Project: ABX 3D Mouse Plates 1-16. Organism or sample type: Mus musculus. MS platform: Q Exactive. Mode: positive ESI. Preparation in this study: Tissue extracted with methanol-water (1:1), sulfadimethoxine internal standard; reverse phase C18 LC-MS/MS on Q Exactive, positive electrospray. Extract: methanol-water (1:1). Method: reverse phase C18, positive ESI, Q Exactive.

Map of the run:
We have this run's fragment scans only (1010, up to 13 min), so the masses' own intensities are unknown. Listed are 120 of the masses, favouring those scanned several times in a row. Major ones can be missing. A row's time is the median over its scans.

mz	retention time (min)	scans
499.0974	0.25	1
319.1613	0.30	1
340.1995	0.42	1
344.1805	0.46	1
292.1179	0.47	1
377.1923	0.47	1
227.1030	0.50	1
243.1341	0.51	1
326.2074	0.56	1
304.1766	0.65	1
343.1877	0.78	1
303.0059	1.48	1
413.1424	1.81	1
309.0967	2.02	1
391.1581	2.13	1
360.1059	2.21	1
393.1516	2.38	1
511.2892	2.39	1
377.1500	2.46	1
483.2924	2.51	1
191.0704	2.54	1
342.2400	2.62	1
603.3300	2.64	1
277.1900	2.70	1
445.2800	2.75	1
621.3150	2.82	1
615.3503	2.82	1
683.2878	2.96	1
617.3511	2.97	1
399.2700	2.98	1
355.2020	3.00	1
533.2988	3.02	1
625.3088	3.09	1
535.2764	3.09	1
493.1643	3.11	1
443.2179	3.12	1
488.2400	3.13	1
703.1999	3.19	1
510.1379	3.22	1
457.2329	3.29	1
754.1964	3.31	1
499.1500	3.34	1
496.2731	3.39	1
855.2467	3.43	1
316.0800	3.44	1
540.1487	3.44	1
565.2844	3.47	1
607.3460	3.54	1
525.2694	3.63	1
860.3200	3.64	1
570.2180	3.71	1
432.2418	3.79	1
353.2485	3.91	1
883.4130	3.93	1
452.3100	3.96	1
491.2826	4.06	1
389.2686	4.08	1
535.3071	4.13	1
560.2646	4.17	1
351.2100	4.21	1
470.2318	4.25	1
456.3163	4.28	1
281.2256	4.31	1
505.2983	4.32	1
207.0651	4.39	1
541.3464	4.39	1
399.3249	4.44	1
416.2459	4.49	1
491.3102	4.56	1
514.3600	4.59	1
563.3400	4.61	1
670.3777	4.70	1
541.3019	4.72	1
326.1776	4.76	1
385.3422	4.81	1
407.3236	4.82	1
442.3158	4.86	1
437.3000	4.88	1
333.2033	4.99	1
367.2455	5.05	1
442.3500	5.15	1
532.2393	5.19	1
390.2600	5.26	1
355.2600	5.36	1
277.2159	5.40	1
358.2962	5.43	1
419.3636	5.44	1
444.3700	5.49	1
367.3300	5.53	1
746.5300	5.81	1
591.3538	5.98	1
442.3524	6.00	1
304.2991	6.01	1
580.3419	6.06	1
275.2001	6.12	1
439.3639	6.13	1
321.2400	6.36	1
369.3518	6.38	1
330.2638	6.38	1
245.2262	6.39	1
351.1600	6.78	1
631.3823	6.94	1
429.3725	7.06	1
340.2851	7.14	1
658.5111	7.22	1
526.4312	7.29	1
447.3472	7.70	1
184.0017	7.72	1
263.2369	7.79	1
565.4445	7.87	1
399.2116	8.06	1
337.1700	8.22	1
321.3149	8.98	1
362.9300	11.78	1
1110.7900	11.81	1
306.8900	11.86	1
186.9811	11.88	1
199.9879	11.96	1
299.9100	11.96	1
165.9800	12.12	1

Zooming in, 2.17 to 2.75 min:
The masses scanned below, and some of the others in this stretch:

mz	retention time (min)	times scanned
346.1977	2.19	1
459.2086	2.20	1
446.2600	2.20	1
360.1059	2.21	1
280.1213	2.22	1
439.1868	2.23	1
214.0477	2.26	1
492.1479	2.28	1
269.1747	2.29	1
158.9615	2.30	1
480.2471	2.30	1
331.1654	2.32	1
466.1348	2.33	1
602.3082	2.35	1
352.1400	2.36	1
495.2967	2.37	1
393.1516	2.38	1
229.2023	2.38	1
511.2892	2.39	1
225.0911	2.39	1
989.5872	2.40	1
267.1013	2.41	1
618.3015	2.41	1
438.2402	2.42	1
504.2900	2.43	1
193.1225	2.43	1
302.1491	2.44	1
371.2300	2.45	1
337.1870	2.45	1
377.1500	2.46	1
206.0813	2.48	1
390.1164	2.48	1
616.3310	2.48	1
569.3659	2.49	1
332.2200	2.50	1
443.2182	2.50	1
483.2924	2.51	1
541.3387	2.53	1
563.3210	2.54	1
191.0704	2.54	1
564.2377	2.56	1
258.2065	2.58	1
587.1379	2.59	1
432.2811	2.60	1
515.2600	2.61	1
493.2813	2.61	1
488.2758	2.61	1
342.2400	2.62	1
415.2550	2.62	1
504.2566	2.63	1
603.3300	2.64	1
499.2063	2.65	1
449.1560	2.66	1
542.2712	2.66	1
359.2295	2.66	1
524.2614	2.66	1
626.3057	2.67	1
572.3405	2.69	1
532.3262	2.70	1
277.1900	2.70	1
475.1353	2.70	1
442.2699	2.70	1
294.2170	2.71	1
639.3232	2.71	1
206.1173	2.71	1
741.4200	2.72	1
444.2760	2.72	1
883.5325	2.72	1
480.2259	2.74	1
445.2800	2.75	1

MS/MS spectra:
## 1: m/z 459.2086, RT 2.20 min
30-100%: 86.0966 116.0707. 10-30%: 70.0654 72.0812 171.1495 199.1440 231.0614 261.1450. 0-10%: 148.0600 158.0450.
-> C19H31N4O9+; most likely C19H30N4O9 as [M+H]+. No structure assigned. Likely class: Polypeptides.
Chance of each structure for C19H30N4O9 [M+H]+:
0.05 CC(C)CC(NC(=O)C(CC(=O)O)NC(=O)C(N)CC(=O)O)C(=O)N1CCCC1C(=O)O (in silico)
0.05 CCC(C)C(NC(=O)C(CC(=O)O)NC(=O)C(N)CC(=O)O)C(=O)N1CCCC1C(=O)O (in silico)
0.90 other
Assigned peaks:
70.0654: C4H8N+
72.0812: C4H10N+
86.0966: C5H12N+
116.0707: C5H10NO2+
148.0600: C5H10NO4+
158.0450: C6H8NO4+
171.1495: C9H19N2O+
199.1440: C10H19N2O2+
231.0614: C8H11N2O6+
261.1450: C11H21N2O5+

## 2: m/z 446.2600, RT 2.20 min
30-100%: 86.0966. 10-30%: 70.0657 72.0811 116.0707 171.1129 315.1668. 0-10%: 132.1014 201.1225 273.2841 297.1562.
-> C19H36N5O7+; most likely C19H35N5O7 as [M+H]+. No structure assigned. Likely class: Polypeptides. This scan alone may not settle the call.
Assigned peaks:
70.0657: C4H8N+
72.0811: C4H10N+
86.0966: C5H12N+
116.0707: C5H10NO2+
132.1014: C6H14NO2+
171.1129: C8H15N2O2+
297.1562: C13H21N4O4+
315.1668: C13H23N4O5+

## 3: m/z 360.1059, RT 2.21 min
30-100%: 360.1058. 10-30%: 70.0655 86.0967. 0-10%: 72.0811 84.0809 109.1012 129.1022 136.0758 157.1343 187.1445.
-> Low-mass fragments fit 157.1343 C8H17N2O+, 136.0758 C8H10NO+, 129.1022 C6H13N2O+, 109.1012 C8H13+, 86.0967 C5H12N+, 84.0809 C5H10N+, 72.0811 C4H10N+, 70.0655 C4H8N+. Possible markers: 86.0967 (leucine or isoleucine immonium), 84.0809 (lysine or pipecolate immonium), 70.0655 (proline immonium). No confident formula. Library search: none.

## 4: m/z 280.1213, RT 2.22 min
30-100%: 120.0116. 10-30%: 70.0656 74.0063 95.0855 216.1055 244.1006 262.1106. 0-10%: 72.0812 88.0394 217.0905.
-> C11H22NO5S+; most likely C11H21NO5S as [M+H]+. No structure assigned.
Chance of each structure for C11H21NO5S [M+H]+:
0.12 CCCCCC(O)C(SCC(N)C(=O)O)C(=O)O (in silico)
0.88 other
Assigned peaks:
70.0656: C4H8N+
74.0063: C2H4NS+
95.0855: C7H11+
120.0116: C3H6NO2S+
216.1055: C10H18NO2S+
217.0905: C10H17O3S+
244.1006: C11H18NO3S+
262.1106: C11H20NO4S+

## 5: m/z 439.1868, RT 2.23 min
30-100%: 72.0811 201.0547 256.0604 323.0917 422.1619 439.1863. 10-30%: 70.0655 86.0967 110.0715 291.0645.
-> Ion formula probably C24H27N2O6+.
Assigned peaks:
70.0655: C4H8N+
72.0811: C4H10N+
86.0967: C5H12N+
201.0547: C12H9O3+
256.0604: C14H10NO4+
291.0645: C18H11O4+
323.0917: C19H15O5+
422.1619: C24H24NO6+
439.1863: C24H27N2O6+ precursor

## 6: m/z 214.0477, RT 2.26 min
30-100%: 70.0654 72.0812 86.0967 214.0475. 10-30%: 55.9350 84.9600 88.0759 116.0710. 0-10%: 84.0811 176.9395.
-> Ion formula probably C10H9NNaO3+. This spectrum alone may not be enough to confirm it.

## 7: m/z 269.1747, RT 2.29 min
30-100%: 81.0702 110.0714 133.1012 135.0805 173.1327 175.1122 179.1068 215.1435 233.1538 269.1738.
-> Mass differences fit 2 H2O to 233.1538, 3 H2O to 215.1435. Low-mass fragments fit 135.0805 C9H11O+, 133.1012 C10H13+, 110.0714 C5H8N3+, 81.0702 C6H9+. Possible markers: 110.0714 (histidine immonium). No confident formula. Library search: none.

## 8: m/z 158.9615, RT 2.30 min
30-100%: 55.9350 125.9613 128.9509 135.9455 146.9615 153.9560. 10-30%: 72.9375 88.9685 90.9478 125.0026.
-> Reads as salt cluster ion.

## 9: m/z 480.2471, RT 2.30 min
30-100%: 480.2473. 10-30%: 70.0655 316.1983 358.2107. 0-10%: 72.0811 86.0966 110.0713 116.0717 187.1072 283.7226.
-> C25H35N3NaO5+; most likely C25H35N3O5 as [M+Na]+. No structure assigned. This ion alone may not settle the call.
Assigned peaks:
70.0655: C4H8N+
72.0811: C4H10N+
86.0966: C5H12N+
110.0713: C5H8N3+
116.0717: C5H10NO2+
187.1072: C8H15N2O3+
358.2107: C18H29N3NaO3+
480.2473: C25H35N3NaO5+ precursor

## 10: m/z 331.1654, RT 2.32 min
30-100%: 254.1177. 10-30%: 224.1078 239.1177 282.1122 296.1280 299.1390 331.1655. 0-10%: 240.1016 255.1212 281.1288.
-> C18H23N2O4+; most likely C18H22N2O4 as [M+H]+. No structure assigned.
Assigned peaks:
224.1078: C15H14NO+
239.1177: C15H15N2O+
240.1016: C15H14NO2+
254.1177: C16H16NO2+
281.1288: C17H17N2O2+
282.1122: C17H16NO3+
296.1280: C18H18NO3+
299.1390: C17H19N2O3+
331.1655: C18H23N2O4+ precursor

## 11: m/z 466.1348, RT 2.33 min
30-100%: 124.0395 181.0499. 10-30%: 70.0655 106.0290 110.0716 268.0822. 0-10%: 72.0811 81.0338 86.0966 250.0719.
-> C21H24NO11+; most likely C21H23NO11 as [M+H]+. No structure assigned. Likely class: Tannins.
Assigned peaks:
70.0655: C4H8N+
72.0811: C4H10N+
81.0338: C5H5O+
86.0966: C5H12N+
106.0290: C6H4NO+
124.0395: C6H6NO2+
181.0499: C9H9O4+
250.0719: C12H12NO5+
268.0822: C12H14NO6+

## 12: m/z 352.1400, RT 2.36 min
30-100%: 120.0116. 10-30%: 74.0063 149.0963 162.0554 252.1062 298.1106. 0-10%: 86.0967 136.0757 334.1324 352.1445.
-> Low-mass fragments fit 149.0963 C10H13O+, 136.0757 C8H10NO+, 86.0967 C5H12N+. No confident formula. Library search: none.

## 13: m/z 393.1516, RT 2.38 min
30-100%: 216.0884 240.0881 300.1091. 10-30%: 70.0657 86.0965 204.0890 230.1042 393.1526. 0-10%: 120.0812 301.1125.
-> Tentatively COC(=O)NC(C(=O)OC)C(O)Cc1c(C)nc2n(C)c3nc[nH]c3c(=O)n12 (C16H20N6O6, [M+H]+). Likely class: Carboxylic acids and derivatives.
Chance of each structure for C16H20N6O6 [M+H]+:
0.66 COC(=O)NC(C(=O)OC)C(O)Cc1c(C)nc2n(C)c3nc[nH]c3c(=O)n12
0.03 COC(=O)NC(CC(O)c1c(C)nc2n(C)c3nc[nH]c3c(=O)n12)C(=O)OC (in silico)
0.31 other
Assigned peaks:
70.0657: C4H8N+
86.0965: C5H12N+
120.0812: C8H10N+
204.0890: C9H10N5O+
216.0884: C10H10N5O+
230.1042: C11H12N5O+
240.0881: C12H10N5O+
300.1091: C14H14N5O3+
393.1526: C16H21N6O6+ precursor

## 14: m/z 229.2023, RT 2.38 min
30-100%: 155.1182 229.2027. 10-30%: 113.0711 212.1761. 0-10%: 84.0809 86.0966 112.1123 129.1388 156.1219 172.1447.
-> C11H25N4O+; most likely C11H24N4O as [M+H]+. No structure assigned.
Chance of each structure for C11H24N4O [M+H]+:
0.15 NCCCNCCCCN1CCCNC1=O (in silico)
0.03 N-(3-aminopropyl)-N'-(3-isocyanatopropyl)butane-1,4-diamine, NCCCNCCCCNCCCN=C=O
0.82 other
Assigned peaks:
112.1123: C7H14N+
113.0711: C5H9N2O+
155.1182: C8H15N2O+
172.1447: C8H18N3O+
212.1761: C11H22N3O+
229.2027: C11H25N4O+ precursor

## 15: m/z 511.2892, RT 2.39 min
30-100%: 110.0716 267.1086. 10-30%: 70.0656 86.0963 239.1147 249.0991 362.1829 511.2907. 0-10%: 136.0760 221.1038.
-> Low-mass fragments fit 136.0760 C8H10NO+, 110.0716 C5H8N3+, 86.0963 C5H12N+, 70.0656 C4H8N+. Possible markers: 110.0716 (histidine immonium), 70.0656 (proline immonium). No confident formula. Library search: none.

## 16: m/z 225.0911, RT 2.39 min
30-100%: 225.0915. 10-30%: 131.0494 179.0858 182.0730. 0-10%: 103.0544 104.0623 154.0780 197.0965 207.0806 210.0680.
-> The ion is C15H13O2+.
Assigned peaks:
103.0544: C8H7+
104.0623: C8H8+•
131.0494: C9H7O+
154.0780: C12H10+•
179.0858: C14H11+
182.0730: C13H10O+•
197.0965: C14H13O+
207.0806: C15H11O+
210.0680: C14H10O2+•
225.0915: C15H13O2+ precursor

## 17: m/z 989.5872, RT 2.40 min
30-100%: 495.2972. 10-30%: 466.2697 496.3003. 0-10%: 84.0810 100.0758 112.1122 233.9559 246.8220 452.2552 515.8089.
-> Ion formula probably C56H77N8O8+.
Assigned peaks:
466.2697: C27H36N3O4+

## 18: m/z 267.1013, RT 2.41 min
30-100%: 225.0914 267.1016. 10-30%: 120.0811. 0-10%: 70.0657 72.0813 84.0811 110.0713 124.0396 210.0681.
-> Mass differences fit C2H2O to 225.0914. Low-mass fragments fit 120.0811 C8H10N+, 110.0713 C5H8N3+, 84.0811 C5H10N+, 72.0813 C4H10N+, 70.0657 C4H8N+. Possible markers: 120.0811 (phenylalanine immonium). Candidate ion formulas, none certain: C12H16ClN4O+ 0.08; C9H19N2O5S+ 0.08. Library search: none.

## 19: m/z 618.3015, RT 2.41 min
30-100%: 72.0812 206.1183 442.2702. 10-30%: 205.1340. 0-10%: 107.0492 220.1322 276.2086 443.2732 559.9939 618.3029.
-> Mass differences fit C6H8O6 to 442.2702. Low-mass fragments fit 107.0492 C7H7O+, 72.0812 C4H10N+. No confident formula. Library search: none.

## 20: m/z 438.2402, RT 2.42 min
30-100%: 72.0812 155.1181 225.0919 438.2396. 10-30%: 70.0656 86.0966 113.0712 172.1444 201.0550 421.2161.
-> Likely Lunarine, O=C1CCC23C=CC(=O)NCCCCNCCCNC(=O)C=Cc4ccc(c2c4)OC3C1 (C25H31N3O4, [M+H]+).
Chance of each structure for C25H31N3O4 [M+H]+:
0.71 Lunarine, O=C1CCC23C=CC(=O)NCCCCNCCCNC(=O)C=Cc4ccc(c2c4)OC3C1
0.04 O=C1CCC23C=CC(=O)NCCCNCCCCNC(=O)C=Cc4ccc(c2c4)OC3C1
0.25 other
Assigned peaks:
70.0656: C4H8N+
72.0812: C4H10N+
86.0966: C5H12N+
113.0712: C5H9N2O+
155.1181: C8H15N2O+
172.1444: C8H18N3O+
201.0550: C12H9O3+
225.0919: C15H13O2+
438.2396: C25H32N3O4+ precursor

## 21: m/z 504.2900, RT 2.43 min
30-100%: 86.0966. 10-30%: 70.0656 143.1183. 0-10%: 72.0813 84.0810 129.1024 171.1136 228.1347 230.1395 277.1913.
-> Low-mass fragments fit 143.1183 C7H15N2O+, 129.1024 C6H13N2O+, 86.0966 C5H12N+, 84.0810 C5H10N+, 72.0813 C4H10N+, 70.0656 C4H8N+. Possible markers: 86.0966 (leucine or isoleucine immonium), 70.0656 (proline immonium). No confident formula. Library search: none.

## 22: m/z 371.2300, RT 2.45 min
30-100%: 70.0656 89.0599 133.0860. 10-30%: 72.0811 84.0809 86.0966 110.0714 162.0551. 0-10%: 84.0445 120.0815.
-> Ion formula probably C17H31N4O5+. May be an in-source fragment.
Assigned peaks:
70.0656: C4H8N+
72.0811: C4H10N+
84.0445: C4H6NO+
84.0809: C5H10N+
86.0966: C5H12N+
110.0714: C5H8N3+
120.0815: C8H10N+
162.0551: C9H8NO2+

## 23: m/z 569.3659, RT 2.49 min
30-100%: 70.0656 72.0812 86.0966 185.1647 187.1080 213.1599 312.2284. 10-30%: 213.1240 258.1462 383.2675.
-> C27H49N6O7+; most likely C27H48N6O7 as [M+H]+. No structure assigned. Likely class: Polypeptides.
Assigned peaks:
70.0656: C4H8N+
72.0812: C4H10N+
86.0966: C5H12N+
185.1647: C10H21N2O+
187.1080: C8H15N2O3+
213.1240: C10H17N2O3+
213.1599: C11H21N2O2+
312.2284: C16H30N3O3+

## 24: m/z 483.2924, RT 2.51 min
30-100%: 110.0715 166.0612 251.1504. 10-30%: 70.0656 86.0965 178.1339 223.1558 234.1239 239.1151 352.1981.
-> C22H39N6O6+; most likely C22H38N6O6 as [M+H]+. No structure assigned. Likely class: Polypeptides.
Assigned peaks:
70.0656: C4H8N+
86.0965: C5H12N+
110.0715: C5H8N3+
166.0612: C7H8N3O2+
178.1339: C10H16N3+
223.1558: C11H19N4O+
234.1239: C12H16N3O2+
239.1151: C10H15N4O3+
352.1981: C16H26N5O4+

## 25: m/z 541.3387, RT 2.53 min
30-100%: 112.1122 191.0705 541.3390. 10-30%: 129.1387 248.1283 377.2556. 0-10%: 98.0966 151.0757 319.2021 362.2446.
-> C30H45N4O5+; most likely C30H44N4O5 as [M+H]+. No structure assigned.
Assigned peaks:
98.0966: C6H12N+
112.1122: C7H14N+
129.1387: C7H17N2+
151.0757: C9H11O2+
191.0705: C11H11O3+
248.1283: C14H18NO3+
319.2021: C18H27N2O3+
362.2446: C20H32N3O3+
377.2556: C20H33N4O3+
541.3390: C30H45N4O5+ precursor

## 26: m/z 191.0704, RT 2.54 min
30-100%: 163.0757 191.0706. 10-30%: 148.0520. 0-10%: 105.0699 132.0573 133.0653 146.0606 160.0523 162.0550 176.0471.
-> The ion is C11H11O3+. Likely class: Cinnamic acids and derivatives.
Assigned peaks:
105.0699: C8H9+
133.0653: C9H9O+
148.0520: C9H8O2+•
160.0523: C10H8O2+•
163.0757: C10H11O2+
176.0471: C10H8O3+•
191.0706: C11H11O3+ precursor

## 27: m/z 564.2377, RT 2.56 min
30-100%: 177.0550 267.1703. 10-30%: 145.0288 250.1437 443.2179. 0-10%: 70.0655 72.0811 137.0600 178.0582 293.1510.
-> Low-mass fragments fit 72.0811 C4H10N+, 70.0655 C4H8N+. Candidate ion formulas, none certain: C27H38N3O8S+ 0.19. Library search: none.

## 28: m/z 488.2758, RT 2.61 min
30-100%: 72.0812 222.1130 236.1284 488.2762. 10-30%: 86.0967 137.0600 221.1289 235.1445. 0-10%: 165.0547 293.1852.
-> The ion is C26H38N3O6+. Likely class: Phenols.
Assigned peaks:
72.0812: C4H10N+
86.0967: C5H12N+
137.0600: C8H9O2+
165.0547: C9H9O3+
221.1289: C12H17N2O2+
222.1130: C12H16NO3+
235.1445: C13H19N2O2+
236.1284: C13H18NO3+
293.1852: C16H25N2O3+
488.2762: C26H38N3O6+ precursor

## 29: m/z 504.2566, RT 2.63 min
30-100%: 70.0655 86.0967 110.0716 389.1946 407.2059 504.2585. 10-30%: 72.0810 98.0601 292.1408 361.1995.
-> Low-mass fragments fit 110.0716 C5H8N3+, 98.0601 C5H8NO+, 86.0967 C5H12N+, 72.0810 C4H10N+, 70.0655 C4H8N+. Possible markers: 110.0716 (histidine immonium), 86.0967 (leucine or isoleucine immonium), 70.0655 (proline immonium). No confident formula. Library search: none.

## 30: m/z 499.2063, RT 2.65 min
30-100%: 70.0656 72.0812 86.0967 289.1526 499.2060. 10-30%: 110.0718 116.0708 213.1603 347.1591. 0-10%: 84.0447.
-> Low-mass fragments fit 116.0708 C5H10NO2+, 86.0967 C5H12N+, 84.0447 C4H6NO+, 72.0812 C4H10N+, 70.0656 C4H8N+. Possible markers: 86.0967 (leucine or isoleucine immonium), 84.0447 (glutamate or glutamine fragment), 70.0656 (proline immonium). No confident formula. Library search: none.

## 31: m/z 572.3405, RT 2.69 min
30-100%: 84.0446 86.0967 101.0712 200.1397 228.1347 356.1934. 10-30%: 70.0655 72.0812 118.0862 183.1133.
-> C25H46N7O8+; most likely C25H45N7O8 as [M+H]+. No structure assigned.
Assigned peaks:
70.0655: C4H8N+
72.0812: C4H10N+
84.0446: C4H6NO+
86.0967: C5H12N+
101.0712: C4H9N2O+
118.0862: C5H12NO2+
183.1133: C9H15N2O2+
200.1397: C9H18N3O2+
228.1347: C10H18N3O3+
356.1934: C15H26N5O5+

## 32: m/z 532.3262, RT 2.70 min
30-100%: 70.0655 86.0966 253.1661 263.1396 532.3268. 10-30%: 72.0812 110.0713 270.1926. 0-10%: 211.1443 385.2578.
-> Low-mass fragments fit 110.0713 C5H8N3+, 86.0966 C5H12N+, 72.0812 C4H10N+, 70.0655 C4H8N+. Possible markers: 86.0966 (leucine or isoleucine immonium), 70.0655 (proline immonium). No confident formula. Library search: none.

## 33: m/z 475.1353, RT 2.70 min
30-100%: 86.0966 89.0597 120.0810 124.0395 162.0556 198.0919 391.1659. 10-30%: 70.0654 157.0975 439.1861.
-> Low-mass fragments fit 157.0975 C7H13N2O2+, 124.0395 C6H6NO2+, 120.0810 C8H10N+, 89.0597 C4H9O2+, 86.0966 C5H12N+, 70.0654 C4H8N+. Possible markers: 120.0810 (phenylalanine immonium), 89.0597 (polyethylene glycol unit), 86.0966 (leucine or isoleucine immonium). Candidate ion formulas, none certain: C23H27N2O5S2+ 0.38. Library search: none.

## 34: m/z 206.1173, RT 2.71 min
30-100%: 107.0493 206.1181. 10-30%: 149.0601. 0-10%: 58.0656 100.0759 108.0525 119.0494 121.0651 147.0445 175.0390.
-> C12H16NO2+; most likely C12H15NO2 as [M+H]+. No structure assigned.
Chance of each structure:
0.24 N-cyclopropyl-3-(4-hydroxyphenyl)propanamide, O=C(CCc1ccc(O)cc1)NC1CC1 as [M+H]+
0.03 O=C(CCc1ccc(O)cc1)NCCCO as [M+H-H2O]+ (in silico)
0.73 other
Assigned peaks:
58.0656: C3H8N+
100.0759: C5H10NO+
107.0493: C7H7O+
119.0494: C8H7O+
147.0445: C9H7O2+
149.0601: C9H9O2+
206.1181: C12H16NO2+ precursor

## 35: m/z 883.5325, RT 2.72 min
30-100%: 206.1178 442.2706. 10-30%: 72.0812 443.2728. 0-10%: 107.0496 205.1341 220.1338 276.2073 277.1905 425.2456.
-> The ion is C50H71N6O8+.
Assigned peaks:
72.0812: C4H10N+
107.0496: C7H7O+
205.1341: C12H17N2O+
206.1178: C12H16NO2+
220.1338: C13H18NO2+
276.2073: C16H26N3O+
442.2706: C25H36N3O4+

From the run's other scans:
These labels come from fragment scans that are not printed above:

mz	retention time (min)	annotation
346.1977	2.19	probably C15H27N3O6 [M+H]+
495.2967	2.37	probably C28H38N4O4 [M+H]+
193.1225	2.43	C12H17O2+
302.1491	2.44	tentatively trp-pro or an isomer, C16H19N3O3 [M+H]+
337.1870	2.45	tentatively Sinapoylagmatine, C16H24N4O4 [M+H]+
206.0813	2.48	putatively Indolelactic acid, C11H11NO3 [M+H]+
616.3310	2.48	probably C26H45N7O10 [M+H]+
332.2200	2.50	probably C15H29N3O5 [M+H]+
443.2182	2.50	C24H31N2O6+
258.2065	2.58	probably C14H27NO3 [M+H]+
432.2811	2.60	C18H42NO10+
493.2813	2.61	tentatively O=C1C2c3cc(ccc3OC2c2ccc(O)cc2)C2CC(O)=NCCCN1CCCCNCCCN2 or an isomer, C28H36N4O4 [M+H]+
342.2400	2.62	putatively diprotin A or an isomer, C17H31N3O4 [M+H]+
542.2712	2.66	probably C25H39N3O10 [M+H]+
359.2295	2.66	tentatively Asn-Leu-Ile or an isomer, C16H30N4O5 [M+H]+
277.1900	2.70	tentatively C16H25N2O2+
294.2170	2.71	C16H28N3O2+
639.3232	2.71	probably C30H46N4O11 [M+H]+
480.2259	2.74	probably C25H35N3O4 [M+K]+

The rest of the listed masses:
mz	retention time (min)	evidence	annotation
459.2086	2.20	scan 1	probably C19H30N4O9 [M+H]+
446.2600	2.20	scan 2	probably C19H35N5O7 [M+H]+
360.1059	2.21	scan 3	unknown
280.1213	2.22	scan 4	probably C11H21NO5S [M+H]+
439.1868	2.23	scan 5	tentatively C24H27N2O6+
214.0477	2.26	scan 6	tentatively C10H9NNaO3+
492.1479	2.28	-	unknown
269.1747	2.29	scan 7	unknown
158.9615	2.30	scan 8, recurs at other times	probably a salt cluster ion (perhaps background, or a peak's tail)
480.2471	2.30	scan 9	probably C25H35N3O5 [M+Na]+
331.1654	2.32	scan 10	probably C18H22N2O4 [M+H]+
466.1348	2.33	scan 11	probably C21H23NO11 [M+H]+
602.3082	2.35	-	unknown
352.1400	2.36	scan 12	unknown
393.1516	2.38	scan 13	tentatively COC(=O)NC(C(=O)OC)C(O)Cc1c(C)nc2n(C)c3nc[nH]c3c(=O)n12, C16H20N6O6 [M+H]+
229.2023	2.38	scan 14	probably C11H24N4O [M+H]+
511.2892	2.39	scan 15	unknown
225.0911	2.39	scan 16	C15H13O2+
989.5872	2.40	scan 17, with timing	probably [2M+H]+ of the molecule that gives 495.2967 (C28H38N4O4)
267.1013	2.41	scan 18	unknown
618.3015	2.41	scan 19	unknown
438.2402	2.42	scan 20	likely Lunarine, C25H31N3O4 [M+H]+
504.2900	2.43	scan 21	unknown
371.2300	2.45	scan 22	tentatively C17H31N4O5+
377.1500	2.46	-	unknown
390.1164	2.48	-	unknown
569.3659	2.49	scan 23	probably C27H48N6O7 [M+H]+
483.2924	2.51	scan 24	probably C22H38N6O6 [M+H]+
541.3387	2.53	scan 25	probably C30H44N4O5 [M+H]+
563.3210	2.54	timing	probably [M+Na]+ of the molecule that gives 541.3387 (C30H44N4O5)
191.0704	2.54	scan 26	C11H11O3+
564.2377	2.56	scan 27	unknown
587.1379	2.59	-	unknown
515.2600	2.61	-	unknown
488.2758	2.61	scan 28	C26H38N3O6+
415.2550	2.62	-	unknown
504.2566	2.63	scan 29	unknown
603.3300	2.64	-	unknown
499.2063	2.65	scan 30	unknown
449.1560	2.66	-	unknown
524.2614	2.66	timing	probably [M+H-H2O]+ of the molecule that gives 542.2712 (C25H39N3O10)
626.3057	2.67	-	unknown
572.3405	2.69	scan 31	probably C25H45N7O8 [M+H]+
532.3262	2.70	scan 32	unknown
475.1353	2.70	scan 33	unknown
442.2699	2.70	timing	probably [M+H]+ of the molecule that gives 480.2259 (C25H35N3O4)
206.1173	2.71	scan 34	probably C12H15NO2 [M+H]+
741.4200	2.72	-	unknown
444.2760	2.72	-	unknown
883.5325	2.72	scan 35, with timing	probably [2M+H]+ of the molecule that gives 480.2259 (C25H35N3O4)
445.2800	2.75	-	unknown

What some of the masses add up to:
- At 2.37 min, 2 masses probably come from one molecule, C28H38N4O4: 495.2967 [M+H]+ and 989.5872 [2M+H]+.
- At 2.53 min, 2 masses probably come from one molecule, C30H44N4O5: 541.3387 [M+H]+ and 563.3210 [M+Na]+.
- At 2.66 min, 2 masses probably come from one molecule, C25H39N3O10: 542.2712 [M+H]+ and 524.2614 [M+H-H2O]+.
- At 2.74 min, 3 masses probably come from one molecule, C25H35N3O4: 480.2259 [M+K]+, 442.2699 [M+H]+ and 883.5325 [2M+H]+.